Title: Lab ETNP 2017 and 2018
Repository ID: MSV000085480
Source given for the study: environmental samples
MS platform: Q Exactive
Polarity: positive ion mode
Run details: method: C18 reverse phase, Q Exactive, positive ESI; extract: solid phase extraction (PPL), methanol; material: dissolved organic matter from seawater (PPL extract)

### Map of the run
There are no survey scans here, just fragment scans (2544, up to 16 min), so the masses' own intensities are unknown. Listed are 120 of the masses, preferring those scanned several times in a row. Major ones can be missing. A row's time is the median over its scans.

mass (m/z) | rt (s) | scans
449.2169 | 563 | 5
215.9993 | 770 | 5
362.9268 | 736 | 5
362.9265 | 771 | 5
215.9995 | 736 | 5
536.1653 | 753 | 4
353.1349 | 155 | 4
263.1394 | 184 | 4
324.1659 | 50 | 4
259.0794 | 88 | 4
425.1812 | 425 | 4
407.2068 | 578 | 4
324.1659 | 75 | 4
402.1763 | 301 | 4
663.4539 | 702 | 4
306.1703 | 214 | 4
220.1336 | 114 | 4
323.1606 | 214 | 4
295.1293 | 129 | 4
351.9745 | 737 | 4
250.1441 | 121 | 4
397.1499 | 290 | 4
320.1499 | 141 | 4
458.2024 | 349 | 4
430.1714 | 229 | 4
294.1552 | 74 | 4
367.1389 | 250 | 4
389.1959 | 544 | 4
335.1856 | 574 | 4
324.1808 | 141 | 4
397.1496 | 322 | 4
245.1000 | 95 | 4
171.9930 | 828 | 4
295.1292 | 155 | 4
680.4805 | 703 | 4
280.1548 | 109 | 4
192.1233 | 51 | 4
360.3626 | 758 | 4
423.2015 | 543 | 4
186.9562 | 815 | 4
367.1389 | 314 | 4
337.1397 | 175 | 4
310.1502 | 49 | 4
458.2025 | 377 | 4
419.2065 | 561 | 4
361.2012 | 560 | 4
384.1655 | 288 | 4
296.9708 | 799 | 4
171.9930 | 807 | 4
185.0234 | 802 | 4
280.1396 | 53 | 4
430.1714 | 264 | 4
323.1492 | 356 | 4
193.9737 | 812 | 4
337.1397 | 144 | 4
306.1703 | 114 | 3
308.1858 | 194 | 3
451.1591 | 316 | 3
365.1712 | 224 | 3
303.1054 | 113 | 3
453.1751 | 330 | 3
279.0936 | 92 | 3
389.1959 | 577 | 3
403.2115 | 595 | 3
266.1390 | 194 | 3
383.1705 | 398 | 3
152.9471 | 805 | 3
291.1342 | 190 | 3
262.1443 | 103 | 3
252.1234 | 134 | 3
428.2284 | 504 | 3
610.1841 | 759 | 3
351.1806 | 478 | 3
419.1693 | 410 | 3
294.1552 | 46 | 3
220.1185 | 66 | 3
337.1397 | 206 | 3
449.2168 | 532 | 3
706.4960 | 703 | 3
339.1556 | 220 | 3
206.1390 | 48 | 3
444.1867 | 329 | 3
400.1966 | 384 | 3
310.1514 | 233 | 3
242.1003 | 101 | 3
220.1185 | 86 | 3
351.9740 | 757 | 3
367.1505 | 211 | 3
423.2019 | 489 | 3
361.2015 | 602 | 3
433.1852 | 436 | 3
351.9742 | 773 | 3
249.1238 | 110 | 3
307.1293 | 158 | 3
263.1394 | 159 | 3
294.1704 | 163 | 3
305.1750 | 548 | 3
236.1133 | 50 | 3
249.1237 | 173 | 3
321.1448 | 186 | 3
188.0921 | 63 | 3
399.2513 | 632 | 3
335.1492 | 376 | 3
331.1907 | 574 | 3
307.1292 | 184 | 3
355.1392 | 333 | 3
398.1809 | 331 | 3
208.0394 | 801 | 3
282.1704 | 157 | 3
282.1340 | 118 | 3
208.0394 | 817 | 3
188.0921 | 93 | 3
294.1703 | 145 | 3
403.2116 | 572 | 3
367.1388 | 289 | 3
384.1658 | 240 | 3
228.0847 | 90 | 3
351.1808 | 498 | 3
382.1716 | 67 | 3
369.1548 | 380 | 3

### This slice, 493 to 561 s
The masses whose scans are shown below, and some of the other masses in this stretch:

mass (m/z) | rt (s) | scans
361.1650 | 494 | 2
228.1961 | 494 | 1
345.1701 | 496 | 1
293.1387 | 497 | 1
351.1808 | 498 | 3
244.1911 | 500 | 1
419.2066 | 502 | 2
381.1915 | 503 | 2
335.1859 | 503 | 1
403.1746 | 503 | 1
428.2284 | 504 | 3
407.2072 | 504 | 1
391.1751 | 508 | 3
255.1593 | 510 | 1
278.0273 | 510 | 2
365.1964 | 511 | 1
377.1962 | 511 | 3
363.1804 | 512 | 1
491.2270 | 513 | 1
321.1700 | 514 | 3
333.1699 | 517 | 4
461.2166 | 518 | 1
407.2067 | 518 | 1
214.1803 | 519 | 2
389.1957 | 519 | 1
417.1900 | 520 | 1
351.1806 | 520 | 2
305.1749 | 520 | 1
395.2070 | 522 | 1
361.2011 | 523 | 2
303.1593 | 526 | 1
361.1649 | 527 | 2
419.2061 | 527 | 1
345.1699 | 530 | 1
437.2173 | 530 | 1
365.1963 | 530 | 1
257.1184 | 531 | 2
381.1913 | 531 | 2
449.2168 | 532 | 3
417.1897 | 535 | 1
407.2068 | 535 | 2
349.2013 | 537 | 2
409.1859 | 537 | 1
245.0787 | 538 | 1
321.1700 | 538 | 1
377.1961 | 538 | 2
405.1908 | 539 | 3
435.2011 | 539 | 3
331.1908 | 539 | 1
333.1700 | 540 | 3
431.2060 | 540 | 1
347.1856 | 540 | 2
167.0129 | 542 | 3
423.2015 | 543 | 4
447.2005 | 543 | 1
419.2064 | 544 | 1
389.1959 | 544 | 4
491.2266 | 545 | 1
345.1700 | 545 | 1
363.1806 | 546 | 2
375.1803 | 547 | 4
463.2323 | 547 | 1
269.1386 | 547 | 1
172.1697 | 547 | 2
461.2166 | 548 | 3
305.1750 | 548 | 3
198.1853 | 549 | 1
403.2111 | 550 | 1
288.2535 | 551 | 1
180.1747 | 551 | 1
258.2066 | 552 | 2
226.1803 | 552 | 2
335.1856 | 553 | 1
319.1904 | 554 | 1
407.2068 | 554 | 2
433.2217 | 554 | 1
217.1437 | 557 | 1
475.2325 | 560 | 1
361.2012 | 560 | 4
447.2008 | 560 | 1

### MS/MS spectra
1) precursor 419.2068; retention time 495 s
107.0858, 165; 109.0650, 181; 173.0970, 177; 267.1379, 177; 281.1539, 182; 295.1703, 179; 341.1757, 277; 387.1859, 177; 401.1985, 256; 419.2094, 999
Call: The ion is C23H31O7+.
Fragment ions:
  107.0858 C8H11+
  109.0650 C7H9O+
  173.0970 C12H13O+
  267.1379 C18H19O2+
  281.1539 C19H21O2+
  295.1703 C20H23O2+
  341.1757 C21H25O4+ (loss of C2H6O3)
  419.2094 precursor

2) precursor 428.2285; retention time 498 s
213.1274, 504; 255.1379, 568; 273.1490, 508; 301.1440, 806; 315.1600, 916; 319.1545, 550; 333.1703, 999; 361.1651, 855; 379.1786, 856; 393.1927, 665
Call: Likely formula C21H30O8 ([M+NH4]+, ion C21H34NO8+).
Fragment ions:
  213.1274 C15H17O+
  301.1440 C18H21O4+
  315.1600 C19H23O4+
  319.1545 C18H23O5+
  333.1703 C19H25O5+
  361.1651 C20H25O6+
  393.1927 C21H29O7+ (loss of H2O + NH3)

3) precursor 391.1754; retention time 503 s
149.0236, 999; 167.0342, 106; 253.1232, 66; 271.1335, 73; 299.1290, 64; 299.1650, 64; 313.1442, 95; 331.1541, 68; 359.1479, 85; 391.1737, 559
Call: Likely formula C21H26O7 ([M+H]+, ion C21H27O7+).
Fragment ions:
  149.0236 C8H5O3+
  167.0342 C8H7O4+
  253.1232 C17H17O2+
  271.1335 C17H19O3+
  299.1290 C18H19O4+ (loss of C3H8O3)
  299.1650 C19H23O3+ (loss of C2H4O4)
  313.1442 C19H21O4+ (loss of C2H6O3)
  331.1541 C19H23O5+ (loss of C2H4O2)
  391.1737 precursor

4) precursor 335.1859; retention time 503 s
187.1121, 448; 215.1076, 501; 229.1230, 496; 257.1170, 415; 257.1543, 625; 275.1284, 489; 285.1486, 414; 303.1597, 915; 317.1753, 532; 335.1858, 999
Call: The ion is C19H27O5+.
Fragment ions:
  187.1121 C13H15O+
  215.1076 C14H15O2+
  229.1230 C15H17O2+
  257.1170 C16H17O3+
  257.1543 C17H21O2+ (loss of C2H6O3)
  275.1284 C16H19O4+ (loss of C3H8O)
  285.1486 C18H21O3+
  303.1597 C18H23O4+ (loss of CH4O)
  317.1753 C19H25O4+ (loss of H2O)
  335.1858 precursor

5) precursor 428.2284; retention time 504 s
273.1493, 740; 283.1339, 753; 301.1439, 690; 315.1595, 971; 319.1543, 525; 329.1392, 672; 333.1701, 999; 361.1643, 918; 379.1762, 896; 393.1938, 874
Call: Likely formula C21H30O8 ([M+NH4]+, ion C21H34NO8+).
Fragment ions:
  283.1339 C18H19O3+
  301.1439 C18H21O4+
  315.1595 C19H23O4+
  319.1543 C18H23O5+
  329.1392 C19H21O5+
  333.1701 C19H25O5+
  361.1643 C20H25O6+
  379.1762 C20H27O7+

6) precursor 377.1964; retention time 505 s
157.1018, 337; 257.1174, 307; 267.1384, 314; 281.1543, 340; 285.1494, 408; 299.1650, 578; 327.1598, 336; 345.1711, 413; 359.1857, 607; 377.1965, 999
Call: The ion is C21H29O6+. Likely class: Prenol lipids.
Fragment ions:
  157.1018 C12H13+
  257.1174 C16H17O3+
  267.1384 C18H19O2+
  281.1543 C19H21O2+
  285.1494 C18H21O3+ (loss of C3H8O3)
  299.1650 C19H23O3+ (loss of C2H6O3)
  327.1598 C20H23O4+
  345.1711 C20H25O5+ (loss of CH4O)
  359.1857 C21H27O5+ (loss of H2O)
  377.1965 precursor

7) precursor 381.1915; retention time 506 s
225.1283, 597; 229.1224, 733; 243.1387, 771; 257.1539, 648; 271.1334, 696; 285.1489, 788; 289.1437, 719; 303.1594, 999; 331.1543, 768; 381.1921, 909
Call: Likely formula C20H28O7 ([M+H]+, ion C20H29O7+).
Fragment ions:
  229.1224 C15H17O2+
  243.1387 C16H19O2+
  257.1539 C17H21O2+
  271.1334 C17H19O3+
  285.1489 C18H21O3+
  289.1437 C17H21O4+ (loss of C3H8O3)
  303.1594 C18H23O4+ (loss of C2H6O3)
  331.1543 C19H23O5+
  381.1921 precursor

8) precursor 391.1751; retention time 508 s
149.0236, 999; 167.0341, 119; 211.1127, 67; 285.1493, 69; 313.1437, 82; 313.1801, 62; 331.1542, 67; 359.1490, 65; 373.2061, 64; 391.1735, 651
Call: Likely formula C21H26O7 ([M+H]+, ion C21H27O7+).
Fragment ions:
  149.0236 C8H5O3+
  167.0341 C8H7O4+
  211.1127 C15H15O+
  285.1493 C18H21O3+
  313.1437 C19H21O4+ (loss of C2H6O3)
  313.1801 C20H25O3+ (loss of CH2O4)
  331.1542 C19H23O5+ (loss of C2H4O2)
  359.1490 C20H23O6+ (loss of CH4O)
  391.1735 precursor

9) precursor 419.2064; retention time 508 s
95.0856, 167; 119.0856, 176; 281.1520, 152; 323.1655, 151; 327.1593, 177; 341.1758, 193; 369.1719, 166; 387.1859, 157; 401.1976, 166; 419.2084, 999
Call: The ion is C23H31O7+.
Fragment ions:
  95.0856 C7H11+
  119.0856 C9H11+
  323.1655 C21H23O3+
  327.1593 C20H23O4+ (loss of C3H8O3)
  341.1758 C21H25O4+ (loss of C2H6O3)
  401.1976 C23H29O6+ (loss of H2O)
  419.2084 precursor

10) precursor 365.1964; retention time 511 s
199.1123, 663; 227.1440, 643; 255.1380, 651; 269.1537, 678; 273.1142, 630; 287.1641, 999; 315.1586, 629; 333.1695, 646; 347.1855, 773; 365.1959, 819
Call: Likely formula C20H28O6 ([M+H]+, ion C20H29O6+).
Fragment ions:
  199.1123 C14H15O+
  227.1440 C16H19O+
  255.1380 C17H19O2+
  269.1537 C18H21O2+
  287.1641 C18H23O3+ (loss of C2H6O3)
  315.1586 C19H23O4+
  333.1695 C19H25O5+ (loss of CH4O)
  347.1855 C20H27O5+ (loss of H2O)
  365.1959 precursor

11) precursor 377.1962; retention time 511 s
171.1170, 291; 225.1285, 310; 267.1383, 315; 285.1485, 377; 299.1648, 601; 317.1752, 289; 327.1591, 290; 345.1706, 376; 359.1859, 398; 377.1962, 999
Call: The ion is C21H29O6+.
Fragment ions:
  171.1170 C13H15+
  225.1285 C16H17O+
  267.1383 C18H19O2+
  285.1485 C18H21O3+ (loss of C3H8O3)
  299.1648 C19H23O3+ (loss of C2H6O3)
  317.1752 C19H25O4+ (loss of C2H4O2)
  327.1591 C20H23O4+
  345.1706 C20H25O5+ (loss of CH4O)
  359.1859 C21H27O5+ (loss of H2O)
  377.1962 precursor

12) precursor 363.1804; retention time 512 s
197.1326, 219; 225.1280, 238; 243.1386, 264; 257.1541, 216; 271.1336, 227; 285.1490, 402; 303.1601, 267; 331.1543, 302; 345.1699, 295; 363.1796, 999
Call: Likely formula C20H26O6 ([M+H]+, ion C20H27O6+).
Fragment ions:
  197.1326 C15H17+
  225.1280 C16H17O+
  243.1386 C16H19O2+
  257.1541 C17H21O2+
  271.1336 C17H19O3+ (loss of C3H8O3)
  285.1490 C18H21O3+ (loss of C2H6O3)
  303.1601 C18H23O4+ (loss of C2H4O2)
  331.1543 C19H23O5+ (loss of CH4O)
  345.1699 C20H25O5+ (loss of H2O)
  363.1796 precursor

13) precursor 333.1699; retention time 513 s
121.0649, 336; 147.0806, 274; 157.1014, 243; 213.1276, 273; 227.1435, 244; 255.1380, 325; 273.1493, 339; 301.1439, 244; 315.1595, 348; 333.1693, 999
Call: The ion is C19H25O5+.
Fragment ions:
  121.0649 C8H9O+
  147.0806 C10H11O+
  157.1014 C12H13+
  213.1276 C15H17O+
  227.1435 C16H19O+
  255.1380 C17H19O2+ (loss of C2H6O3)
  273.1493 C17H21O3+ (loss of C2H4O2)
  301.1439 C18H21O4+ (loss of CH4O)
  315.1595 C19H23O4+ (loss of H2O)
  333.1693 precursor

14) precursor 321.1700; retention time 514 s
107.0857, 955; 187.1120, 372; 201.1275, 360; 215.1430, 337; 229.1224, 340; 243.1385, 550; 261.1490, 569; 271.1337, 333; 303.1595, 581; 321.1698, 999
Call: Likely formula C18H24O5 ([M+H]+, ion C18H25O5+).
Fragment ions:
  107.0857 C8H11+
  187.1120 C13H15O+
  201.1275 C14H17O+
  215.1430 C15H19O+
  229.1224 C15H17O2+ (loss of C3H8O3)
  243.1385 C16H19O2+ (loss of C2H6O3)
  261.1490 C16H21O3+ (loss of C2H4O2)
  271.1337 C17H19O3+
  303.1595 C18H23O4+ (loss of H2O)
  321.1698 precursor

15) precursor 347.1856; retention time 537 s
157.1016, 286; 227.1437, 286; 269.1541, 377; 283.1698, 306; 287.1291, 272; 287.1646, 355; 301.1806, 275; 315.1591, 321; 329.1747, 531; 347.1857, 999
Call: The ion is C20H27O5+.
Fragment ions:
  157.1016 C12H13+
  227.1437 C16H19O+
  269.1541 C18H21O2+ (loss of C2H6O3)
  283.1698 C19H23O2+ (loss of CH2O2 + H2O)
  287.1291 C17H19O4+ (loss of C3H8O)
  287.1646 C18H23O3+ (loss of C2H4O2)
  301.1806 C19H25O3+ (loss of CH2O2)
  315.1591 C19H23O4+ (loss of CH4O)
  329.1747 C20H25O4+ (loss of H2O)
  347.1857 precursor

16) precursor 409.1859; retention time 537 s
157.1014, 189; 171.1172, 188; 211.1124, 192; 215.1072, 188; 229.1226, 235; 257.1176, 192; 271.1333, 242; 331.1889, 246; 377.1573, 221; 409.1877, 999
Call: Likely formula C21H28O8 ([M+H]+, ion C21H29O8+).
Fragment ions:
  157.1014 C12H13+
  171.1172 C13H15+
  211.1124 C15H15O+
  215.1072 C14H15O2+
  229.1226 C15H17O2+
  257.1176 C16H17O3+
  271.1333 C17H19O3+
  409.1877 precursor

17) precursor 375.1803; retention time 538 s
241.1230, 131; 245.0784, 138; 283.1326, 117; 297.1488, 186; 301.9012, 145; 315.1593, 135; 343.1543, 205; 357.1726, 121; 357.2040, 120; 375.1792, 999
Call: The ion is C21H27O6+.
Fragment ions:
  241.1230 C16H17O2+
  283.1326 C18H19O3+ (loss of C3H8O3)
  297.1488 C19H21O3+ (loss of C2H6O3)
  315.1593 C19H23O4+ (loss of C2H4O2)
  343.1543 C20H23O5+ (loss of CH4O)
  375.1792 precursor

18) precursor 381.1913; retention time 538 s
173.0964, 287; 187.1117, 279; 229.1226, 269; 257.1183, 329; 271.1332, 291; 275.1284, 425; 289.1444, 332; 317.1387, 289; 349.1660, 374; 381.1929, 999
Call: Likely formula C20H28O7 ([M+H]+, ion C20H29O7+).
Fragment ions:
  173.0964 C12H13O+
  187.1117 C13H15O+
  229.1226 C15H17O2+
  271.1332 C17H19O3+
  275.1284 C16H19O4+
  289.1444 C17H21O4+ (loss of C3H8O3)
  317.1387 C18H21O5+
  349.1660 C19H25O6+ (loss of CH4O)
  381.1929 precursor

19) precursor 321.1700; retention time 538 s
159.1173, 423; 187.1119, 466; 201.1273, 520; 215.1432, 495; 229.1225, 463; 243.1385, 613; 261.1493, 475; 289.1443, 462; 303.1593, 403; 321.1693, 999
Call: The ion is C18H25O5+.
Fragment ions:
  159.1173 C12H15+
  187.1119 C13H15O+
  201.1273 C14H17O+
  215.1432 C15H19O+
  229.1225 C15H17O2+ (loss of C3H8O3)
  243.1385 C16H19O2+ (loss of C2H6O3)
  261.1493 C16H21O3+ (loss of C2H4O2)
  289.1443 C17H21O4+ (loss of CH4O)
  303.1593 C18H23O4+ (loss of H2O)
  321.1693 precursor

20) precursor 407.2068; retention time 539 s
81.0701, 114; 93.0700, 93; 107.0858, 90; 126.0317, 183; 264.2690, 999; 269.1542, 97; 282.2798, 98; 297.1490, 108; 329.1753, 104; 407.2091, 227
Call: Likely formula C22H30O7 ([M+H]+, ion C22H31O7+).

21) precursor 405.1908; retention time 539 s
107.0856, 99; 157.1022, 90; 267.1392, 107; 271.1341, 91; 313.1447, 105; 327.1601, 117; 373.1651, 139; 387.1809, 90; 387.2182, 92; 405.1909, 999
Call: The ion is C22H29O7+.
Fragment ions:
  107.0856 C8H11+
  157.1022 C12H13+
  267.1392 C18H19O2+
  271.1341 C17H19O3+
  313.1447 C19H21O4+ (loss of C3H8O3)
  327.1601 C20H23O4+ (loss of C2H6O3)
  373.1651 C21H25O6+ (loss of CH4O)
  387.1809 C22H27O6+ (loss of H2O)
  405.1909 precursor

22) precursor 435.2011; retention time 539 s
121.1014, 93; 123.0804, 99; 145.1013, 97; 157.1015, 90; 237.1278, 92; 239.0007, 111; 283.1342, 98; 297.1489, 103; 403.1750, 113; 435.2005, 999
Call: Ion formula probably C23H31O8+.
Fragment ions:
  121.1014 C9H13+
  123.0804 C8H11O+
  145.1013 C11H13+
  157.1015 C12H13+
  237.1278 C17H17O+
  283.1342 C18H19O3+
  297.1489 C19H21O3+
  403.1750 C22H27O7+ (loss of CH4O)
  435.2005 precursor

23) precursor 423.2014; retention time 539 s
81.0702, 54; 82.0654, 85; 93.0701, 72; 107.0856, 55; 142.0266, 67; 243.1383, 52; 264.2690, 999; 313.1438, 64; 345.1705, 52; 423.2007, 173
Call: The ion is C22H31O8+. A better scan would help confirm this. Some main peaks are unassigned, so the spectrum may be mixed.

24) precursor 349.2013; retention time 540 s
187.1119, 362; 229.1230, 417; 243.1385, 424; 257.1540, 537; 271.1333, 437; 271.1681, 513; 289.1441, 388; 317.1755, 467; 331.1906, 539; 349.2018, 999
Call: Likely formula C20H28O5 ([M+H]+, ion C20H29O5+).
Fragment ions:
  187.1119 C13H15O+
  229.1230 C15H17O2+
  243.1385 C16H19O2+
  257.1540 C17H21O2+ (loss of C3H8O3)
  271.1333 C17H19O3+
  289.1441 C17H21O4+ (loss of C3H8O)
  317.1755 C19H25O4+ (loss of CH4O)
  331.1906 C20H27O4+ (loss of H2O)
  349.2018 precursor

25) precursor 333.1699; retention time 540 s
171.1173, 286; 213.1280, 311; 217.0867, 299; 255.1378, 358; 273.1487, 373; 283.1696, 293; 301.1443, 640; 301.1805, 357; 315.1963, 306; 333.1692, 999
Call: The ion is C19H25O5+.
Fragment ions:
  171.1173 C13H15+
  213.1280 C15H17O+
  217.0867 C13H13O3+
  255.1378 C17H19O2+ (loss of C2H6O3)
  273.1487 C17H21O3+ (loss of C2H4O2)
  301.1443 C18H21O4+ (loss of CH4O)
  333.1692 precursor

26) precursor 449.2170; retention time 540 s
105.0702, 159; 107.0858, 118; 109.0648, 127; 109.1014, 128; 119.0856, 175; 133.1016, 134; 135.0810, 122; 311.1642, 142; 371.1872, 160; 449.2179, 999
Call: Ion formula probably C24H33O8+.
Fragment ions:
  105.0702 C8H9+
  107.0858 C8H11+
  109.0648 C7H9O+
  109.1014 C8H13+
  119.0856 C9H11+
  133.1016 C10H13+
  135.0810 C9H11O+
  311.1642 C20H23O3+
  371.1872 C22H27O5+ (loss of C2H6O3)
  449.2179 precursor

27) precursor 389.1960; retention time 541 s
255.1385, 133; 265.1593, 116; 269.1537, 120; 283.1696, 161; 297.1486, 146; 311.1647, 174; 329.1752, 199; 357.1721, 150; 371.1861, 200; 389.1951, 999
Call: The ion is C22H29O6+.
Fragment ions:
  255.1385 C17H19O2+
  265.1593 C19H21O+
  269.1537 C18H21O2+
  283.1696 C19H23O2+
  297.1486 C19H21O3+ (loss of C3H8O3)
  311.1647 C20H23O3+ (loss of C2H6O3)
  329.1752 C20H25O4+ (loss of C2H4O2)
  371.1861 C22H27O5+ (loss of H2O)
  389.1951 precursor

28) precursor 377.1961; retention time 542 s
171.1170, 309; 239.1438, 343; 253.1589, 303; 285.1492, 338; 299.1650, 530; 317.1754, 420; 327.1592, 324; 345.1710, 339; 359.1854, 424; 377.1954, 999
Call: Likely formula C21H28O6 ([M+H]+, ion C21H29O6+).
Fragment ions:
  171.1170 C13H15+
  239.1438 C17H19O+
  253.1589 C18H21O+
  285.1492 C18H21O3+ (loss of C3H8O3)
  299.1650 C19H23O3+ (loss of C2H6O3)
  317.1754 C19H25O4+ (loss of C2H4O2)
  327.1592 C20H23O4+
  345.1710 C20H25O5+ (loss of CH4O)
  359.1854 C21H27O5+ (loss of H2O)
  377.1954 precursor

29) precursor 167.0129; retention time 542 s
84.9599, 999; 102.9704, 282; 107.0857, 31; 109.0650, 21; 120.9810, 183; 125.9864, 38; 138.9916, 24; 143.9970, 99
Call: Likely inorganic or metal-containing ion.

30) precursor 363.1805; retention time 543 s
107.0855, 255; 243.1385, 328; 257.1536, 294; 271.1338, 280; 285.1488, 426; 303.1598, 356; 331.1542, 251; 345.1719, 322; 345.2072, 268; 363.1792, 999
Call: Likely formula C20H26O6 ([M+H]+, ion C20H27O6+).
Fragment ions:
  107.0855 C8H11+
  243.1385 C16H19O2+
  257.1536 C17H21O2+
  271.1338 C17H19O3+ (loss of C3H8O3)
  285.1488 C18H21O3+ (loss of C2H6O3)
  303.1598 C18H23O4+ (loss of C2H4O2)
  331.1542 C19H23O5+ (loss of CH4O)
  363.1792 precursor

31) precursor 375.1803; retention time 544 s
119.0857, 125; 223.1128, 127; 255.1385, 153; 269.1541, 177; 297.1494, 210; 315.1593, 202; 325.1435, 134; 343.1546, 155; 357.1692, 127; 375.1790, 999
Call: The ion is C21H27O6+.
Fragment ions:
  119.0857 C9H11+
  223.1128 C16H15O+
  255.1385 C17H19O2+
  269.1541 C18H21O2+
  297.1494 C19H21O3+ (loss of C2H6O3)
  315.1593 C19H23O4+ (loss of C2H4O2)
  325.1435 C20H21O4+
  343.1546 C20H23O5+ (loss of CH4O)
  357.1692 C21H25O5+ (loss of H2O)
  375.1790 precursor

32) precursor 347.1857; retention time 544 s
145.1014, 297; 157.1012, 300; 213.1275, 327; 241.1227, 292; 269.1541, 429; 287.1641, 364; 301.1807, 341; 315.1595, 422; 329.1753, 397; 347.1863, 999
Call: The ion is C20H27O5+.
Fragment ions:
  145.1014 C11H13+
  157.1012 C12H13+
  213.1275 C15H17O+
  241.1227 C16H17O2+
  269.1541 C18H21O2+ (loss of C2H6O3)
  287.1641 C18H23O3+ (loss of C2H4O2)
  301.1807 C19H25O3+ (loss of CH2O2)
  315.1595 C19H23O4+ (loss of CH4O)
  329.1753 C20H25O4+ (loss of H2O)
  347.1863 precursor

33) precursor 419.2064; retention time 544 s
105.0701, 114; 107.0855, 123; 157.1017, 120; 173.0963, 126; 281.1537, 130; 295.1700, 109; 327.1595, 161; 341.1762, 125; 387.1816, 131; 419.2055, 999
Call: The ion is C23H31O7+. Likely class: Prenol lipids.
Fragment ions:
  105.0701 C8H9+
  107.0855 C8H11+
  157.1017 C12H13+
  173.0963 C12H13O+
  281.1537 C19H21O2+
  295.1700 C20H23O2+
  327.1595 C20H23O4+ (loss of C3H8O3)
  341.1762 C21H25O4+ (loss of C2H6O3)
  387.1816 C22H27O6+ (loss of CH4O)
  419.2055 precursor

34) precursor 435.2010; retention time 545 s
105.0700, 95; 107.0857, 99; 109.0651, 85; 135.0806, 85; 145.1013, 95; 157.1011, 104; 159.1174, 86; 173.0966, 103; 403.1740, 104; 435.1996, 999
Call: Ion formula probably C23H31O8+.
Fragment ions:
  105.0700 C8H9+
  107.0857 C8H11+
  109.0651 C7H9O+
  135.0806 C9H11O+
  145.1013 C11H13+
  157.1011 C12H13+
  159.1174 C12H15+
  173.0966 C12H13O+
  435.1996 precursor

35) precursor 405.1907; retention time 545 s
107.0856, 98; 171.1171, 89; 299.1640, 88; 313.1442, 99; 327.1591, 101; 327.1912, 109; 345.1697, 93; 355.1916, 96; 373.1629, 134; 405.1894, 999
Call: The ion is C22H29O7+.
Fragment ions:
  107.0856 C8H11+
  171.1171 C13H15+
  299.1640 C19H23O3+
  313.1442 C19H21O4+ (loss of C3H8O3)
  327.1591 C20H23O4+ (loss of C2H6O3)
  345.1697 C20H25O5+ (loss of C2H4O2)
  405.1894 precursor

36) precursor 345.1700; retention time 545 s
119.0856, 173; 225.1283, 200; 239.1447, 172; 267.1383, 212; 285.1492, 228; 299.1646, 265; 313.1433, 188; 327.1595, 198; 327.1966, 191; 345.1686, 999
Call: The ion is C20H25O5+.
Fragment ions:
  119.0856 C9H11+
  225.1283 C16H17O+
  267.1383 C18H19O2+ (loss of C2H6O3)
  285.1492 C18H21O3+ (loss of C2H4O2)
  299.1646 C19H23O3+ (loss of CH2O2)
  313.1433 C19H21O4+ (loss of CH4O)
  327.1595 C20H23O4+ (loss of H2O)
  345.1686 precursor

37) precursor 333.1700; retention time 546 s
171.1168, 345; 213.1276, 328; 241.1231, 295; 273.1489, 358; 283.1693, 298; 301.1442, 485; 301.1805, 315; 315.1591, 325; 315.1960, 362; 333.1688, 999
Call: The ion is C19H25O5+.
Fragment ions:
  171.1168 C13H15+
  213.1276 C15H17O+
  241.1231 C16H17O2+ (loss of C3H8O3)
  273.1489 C17H21O3+ (loss of C2H4O2)
  301.1442 C18H21O4+ (loss of CH4O)
  315.1591 C19H23O4+ (loss of H2O)
  333.1688 precursor

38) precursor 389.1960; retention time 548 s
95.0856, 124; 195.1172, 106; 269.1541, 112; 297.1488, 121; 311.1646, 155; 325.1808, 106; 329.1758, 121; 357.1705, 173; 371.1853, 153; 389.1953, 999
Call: The ion is C22H29O6+.
Fragment ions:
  95.0856 C7H11+
  195.1172 C15H15+
  269.1541 C18H21O2+
  297.1488 C19H21O3+ (loss of C3H8O3)
  311.1646 C20H23O3+ (loss of C2H6O3)
  325.1808 C21H25O3+ (loss of CH2O2 + H2O)
  329.1758 C20H25O4+ (loss of C2H4O2)
  357.1705 C21H25O5+ (loss of CH4O)
  371.1853 C22H27O5+ (loss of H2O)
  389.1953 precursor

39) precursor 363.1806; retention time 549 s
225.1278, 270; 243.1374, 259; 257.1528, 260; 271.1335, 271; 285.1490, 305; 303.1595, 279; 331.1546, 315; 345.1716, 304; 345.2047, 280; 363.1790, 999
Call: Likely formula C20H26O6 ([M+H]+, ion C20H27O6+).
Fragment ions:
  225.1278 C16H17O+
  243.1374 C16H19O2+
  271.1335 C17H19O3+ (loss of C3H8O3)
  285.1490 C18H21O3+ (loss of C2H6O3)
  303.1595 C18H23O4+ (loss of C2H4O2)
  331.1546 C19H23O5+ (loss of CH4O)
  345.1716 C20H25O5+ (loss of H2O)
  363.1790 precursor

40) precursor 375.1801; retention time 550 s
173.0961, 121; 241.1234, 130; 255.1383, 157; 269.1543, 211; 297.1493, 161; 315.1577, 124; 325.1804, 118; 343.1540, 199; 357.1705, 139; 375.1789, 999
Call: The ion is C21H27O6+.
Fragment ions:
  173.0961 C12H13O+
  241.1234 C16H17O2+
  255.1383 C17H19O2+
  269.1543 C18H21O2+
  297.1493 C19H21O3+ (loss of C2H6O3)
  343.1540 C20H23O5+ (loss of CH4O)
  357.1705 C21H25O5+ (loss of H2O)
  375.1789 precursor

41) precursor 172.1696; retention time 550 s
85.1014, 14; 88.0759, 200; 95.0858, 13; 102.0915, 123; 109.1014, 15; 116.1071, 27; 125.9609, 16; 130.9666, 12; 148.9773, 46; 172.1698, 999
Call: Likely formula C10H21NO ([M+H]+, ion C10H22NO+).
Ranked candidates for C10H21NO [M+H]+:
  Decanamide, CCCCCCCCCC(N)=O 12%
  N,N-Dimethyloctanamide, CCCCCCCC(=O)N(C)C 7%
  something else 81%
Fragment ions:
  85.1014 C6H13+ (loss of C4H9NO)
  88.0759 C4H10NO+ (loss of C6H12)
  95.0858 C7H11+
  102.0915 C5H12NO+ (loss of C5H10)
  109.1014 C8H13+
  116.1071 C6H14NO+ (loss of C4H8)
  172.1698 precursor

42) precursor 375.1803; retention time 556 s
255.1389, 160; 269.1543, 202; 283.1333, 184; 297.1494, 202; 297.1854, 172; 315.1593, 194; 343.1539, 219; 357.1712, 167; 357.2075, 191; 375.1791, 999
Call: The ion is C21H27O6+.
Fragment ions:
  255.1389 C17H19O2+
  269.1543 C18H21O2+
  283.1333 C18H19O3+ (loss of C3H8O3)
  297.1494 C19H21O3+ (loss of C2H6O3)
  297.1854 C20H25O2+ (loss of CH2O4)
  315.1593 C19H23O4+ (loss of C2H4O2)
  343.1539 C20H23O5+ (loss of CH4O)
  357.1712 C21H25O5+ (loss of H2O)
  375.1791 precursor

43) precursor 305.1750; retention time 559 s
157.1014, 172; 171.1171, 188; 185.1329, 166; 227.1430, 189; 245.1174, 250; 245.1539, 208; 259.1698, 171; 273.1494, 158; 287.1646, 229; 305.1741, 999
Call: The ion is C18H25O4+.
Fragment ions:
  157.1014 C12H13+
  171.1171 C13H15+
  185.1329 C14H17+
  227.1430 C16H19O+ (loss of C2H6O3)
  245.1174 C15H17O3+ (loss of C3H8O)
  245.1539 C16H21O2+ (loss of C2H4O2)
  259.1698 C17H23O2+ (loss of CH2O2)
  273.1494 C17H21O3+ (loss of CH4O)
  287.1646 C18H23O3+ (loss of H2O)
  305.1741 precursor

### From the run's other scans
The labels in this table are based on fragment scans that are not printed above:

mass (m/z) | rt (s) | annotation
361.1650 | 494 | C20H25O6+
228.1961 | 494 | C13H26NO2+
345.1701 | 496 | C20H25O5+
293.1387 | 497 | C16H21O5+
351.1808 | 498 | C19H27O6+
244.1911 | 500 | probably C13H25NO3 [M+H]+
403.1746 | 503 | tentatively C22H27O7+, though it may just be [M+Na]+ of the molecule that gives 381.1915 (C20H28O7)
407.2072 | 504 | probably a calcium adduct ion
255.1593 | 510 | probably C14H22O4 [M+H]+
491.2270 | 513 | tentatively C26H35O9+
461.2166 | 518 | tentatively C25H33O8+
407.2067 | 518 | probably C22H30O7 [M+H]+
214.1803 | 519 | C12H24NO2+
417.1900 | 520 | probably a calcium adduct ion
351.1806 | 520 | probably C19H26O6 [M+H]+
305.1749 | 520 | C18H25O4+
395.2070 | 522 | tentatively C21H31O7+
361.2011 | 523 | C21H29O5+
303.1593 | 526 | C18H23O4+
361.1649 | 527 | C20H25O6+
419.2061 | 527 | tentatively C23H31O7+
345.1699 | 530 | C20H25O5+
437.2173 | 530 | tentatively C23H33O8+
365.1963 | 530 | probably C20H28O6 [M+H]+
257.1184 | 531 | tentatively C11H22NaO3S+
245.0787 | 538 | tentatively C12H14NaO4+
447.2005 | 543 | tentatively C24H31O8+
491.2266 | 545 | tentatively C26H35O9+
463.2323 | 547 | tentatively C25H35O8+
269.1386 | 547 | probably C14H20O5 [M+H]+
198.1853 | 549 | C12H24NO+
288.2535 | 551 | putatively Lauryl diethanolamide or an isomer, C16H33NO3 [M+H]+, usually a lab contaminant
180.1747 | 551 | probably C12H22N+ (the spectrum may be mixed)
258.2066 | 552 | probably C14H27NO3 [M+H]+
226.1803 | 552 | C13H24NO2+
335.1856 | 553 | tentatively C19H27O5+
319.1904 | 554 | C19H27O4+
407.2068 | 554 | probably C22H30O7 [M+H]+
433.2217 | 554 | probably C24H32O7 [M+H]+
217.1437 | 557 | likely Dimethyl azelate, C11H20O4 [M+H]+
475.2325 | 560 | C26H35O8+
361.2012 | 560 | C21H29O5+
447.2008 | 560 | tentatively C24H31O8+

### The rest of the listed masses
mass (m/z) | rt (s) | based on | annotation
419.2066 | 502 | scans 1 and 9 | C23H31O7+
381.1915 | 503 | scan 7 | probably C20H28O7 [M+H]+
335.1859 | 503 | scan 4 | C19H27O5+
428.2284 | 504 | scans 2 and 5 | probably C21H30O8 [M+NH4]+
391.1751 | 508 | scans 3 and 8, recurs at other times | probably C21H26O7 [M+H]+ (perhaps background, or a peak's tail)
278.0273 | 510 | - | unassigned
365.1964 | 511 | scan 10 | probably C20H28O6 [M+H]+
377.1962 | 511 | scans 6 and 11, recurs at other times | C21H29O6+ (perhaps background, or a peak's tail)
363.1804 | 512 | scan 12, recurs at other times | probably C20H26O6 [M+H]+ (perhaps background, or a peak's tail)
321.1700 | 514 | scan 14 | probably C18H24O5 [M+H]+
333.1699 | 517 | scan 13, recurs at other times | C19H25O5+ (perhaps background, or a peak's tail)
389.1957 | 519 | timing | probably [M+H-H2O]+ of the molecule that gives 407.2067 (C22H30O7)
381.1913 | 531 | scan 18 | probably C20H28O7 [M+H]+
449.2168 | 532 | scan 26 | tentatively C24H33O8+
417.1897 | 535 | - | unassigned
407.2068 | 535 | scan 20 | probably C22H30O7 [M+H]+
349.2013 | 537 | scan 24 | probably C20H28O5 [M+H]+
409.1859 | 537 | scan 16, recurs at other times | probably C21H28O8 [M+H]+ (perhaps background, or a peak's tail)
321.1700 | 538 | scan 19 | C18H25O5+
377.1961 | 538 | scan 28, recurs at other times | probably C21H28O6 [M+H]+ (perhaps background, or a peak's tail)
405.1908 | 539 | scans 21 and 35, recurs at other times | C22H29O7+ (perhaps background, or a peak's tail)
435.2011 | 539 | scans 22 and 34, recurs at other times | tentatively C23H31O8+ (perhaps background, or a peak's tail)
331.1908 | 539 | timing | probably [M+H-H2O]+ of the molecule that gives 349.2013 (C20H28O5)
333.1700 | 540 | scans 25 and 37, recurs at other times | C19H25O5+ (perhaps background, or a peak's tail)
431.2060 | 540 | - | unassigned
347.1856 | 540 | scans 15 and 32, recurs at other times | C20H27O5+ (perhaps background, or a peak's tail)
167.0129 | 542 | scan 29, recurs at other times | probably an inorganic or metal-containing ion (perhaps background, or a peak's tail)
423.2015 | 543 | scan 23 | probably C22H31O8+ (the spectrum may be mixed)
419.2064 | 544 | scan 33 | C23H31O7+
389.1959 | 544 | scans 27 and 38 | C22H29O6+
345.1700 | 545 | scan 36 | C20H25O5+
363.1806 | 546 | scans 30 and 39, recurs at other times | probably C20H26O6 [M+H]+ (perhaps background, or a peak's tail)
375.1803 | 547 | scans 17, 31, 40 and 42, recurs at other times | C21H27O6+ (perhaps background, or a peak's tail)
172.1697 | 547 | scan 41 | probably C10H21NO [M+H]+
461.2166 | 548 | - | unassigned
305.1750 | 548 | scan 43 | C18H25O4+
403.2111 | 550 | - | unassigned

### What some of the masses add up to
- At 518 s, 2 masses probably come from one molecule, C22H30O7: 407.2067 [M+H]+ and 389.1957 [M+H-H2O]+.
- At 537 s, 2 masses probably come from one molecule, C20H28O5: 349.2013 [M+H]+ and 331.1908 [M+H-H2O]+.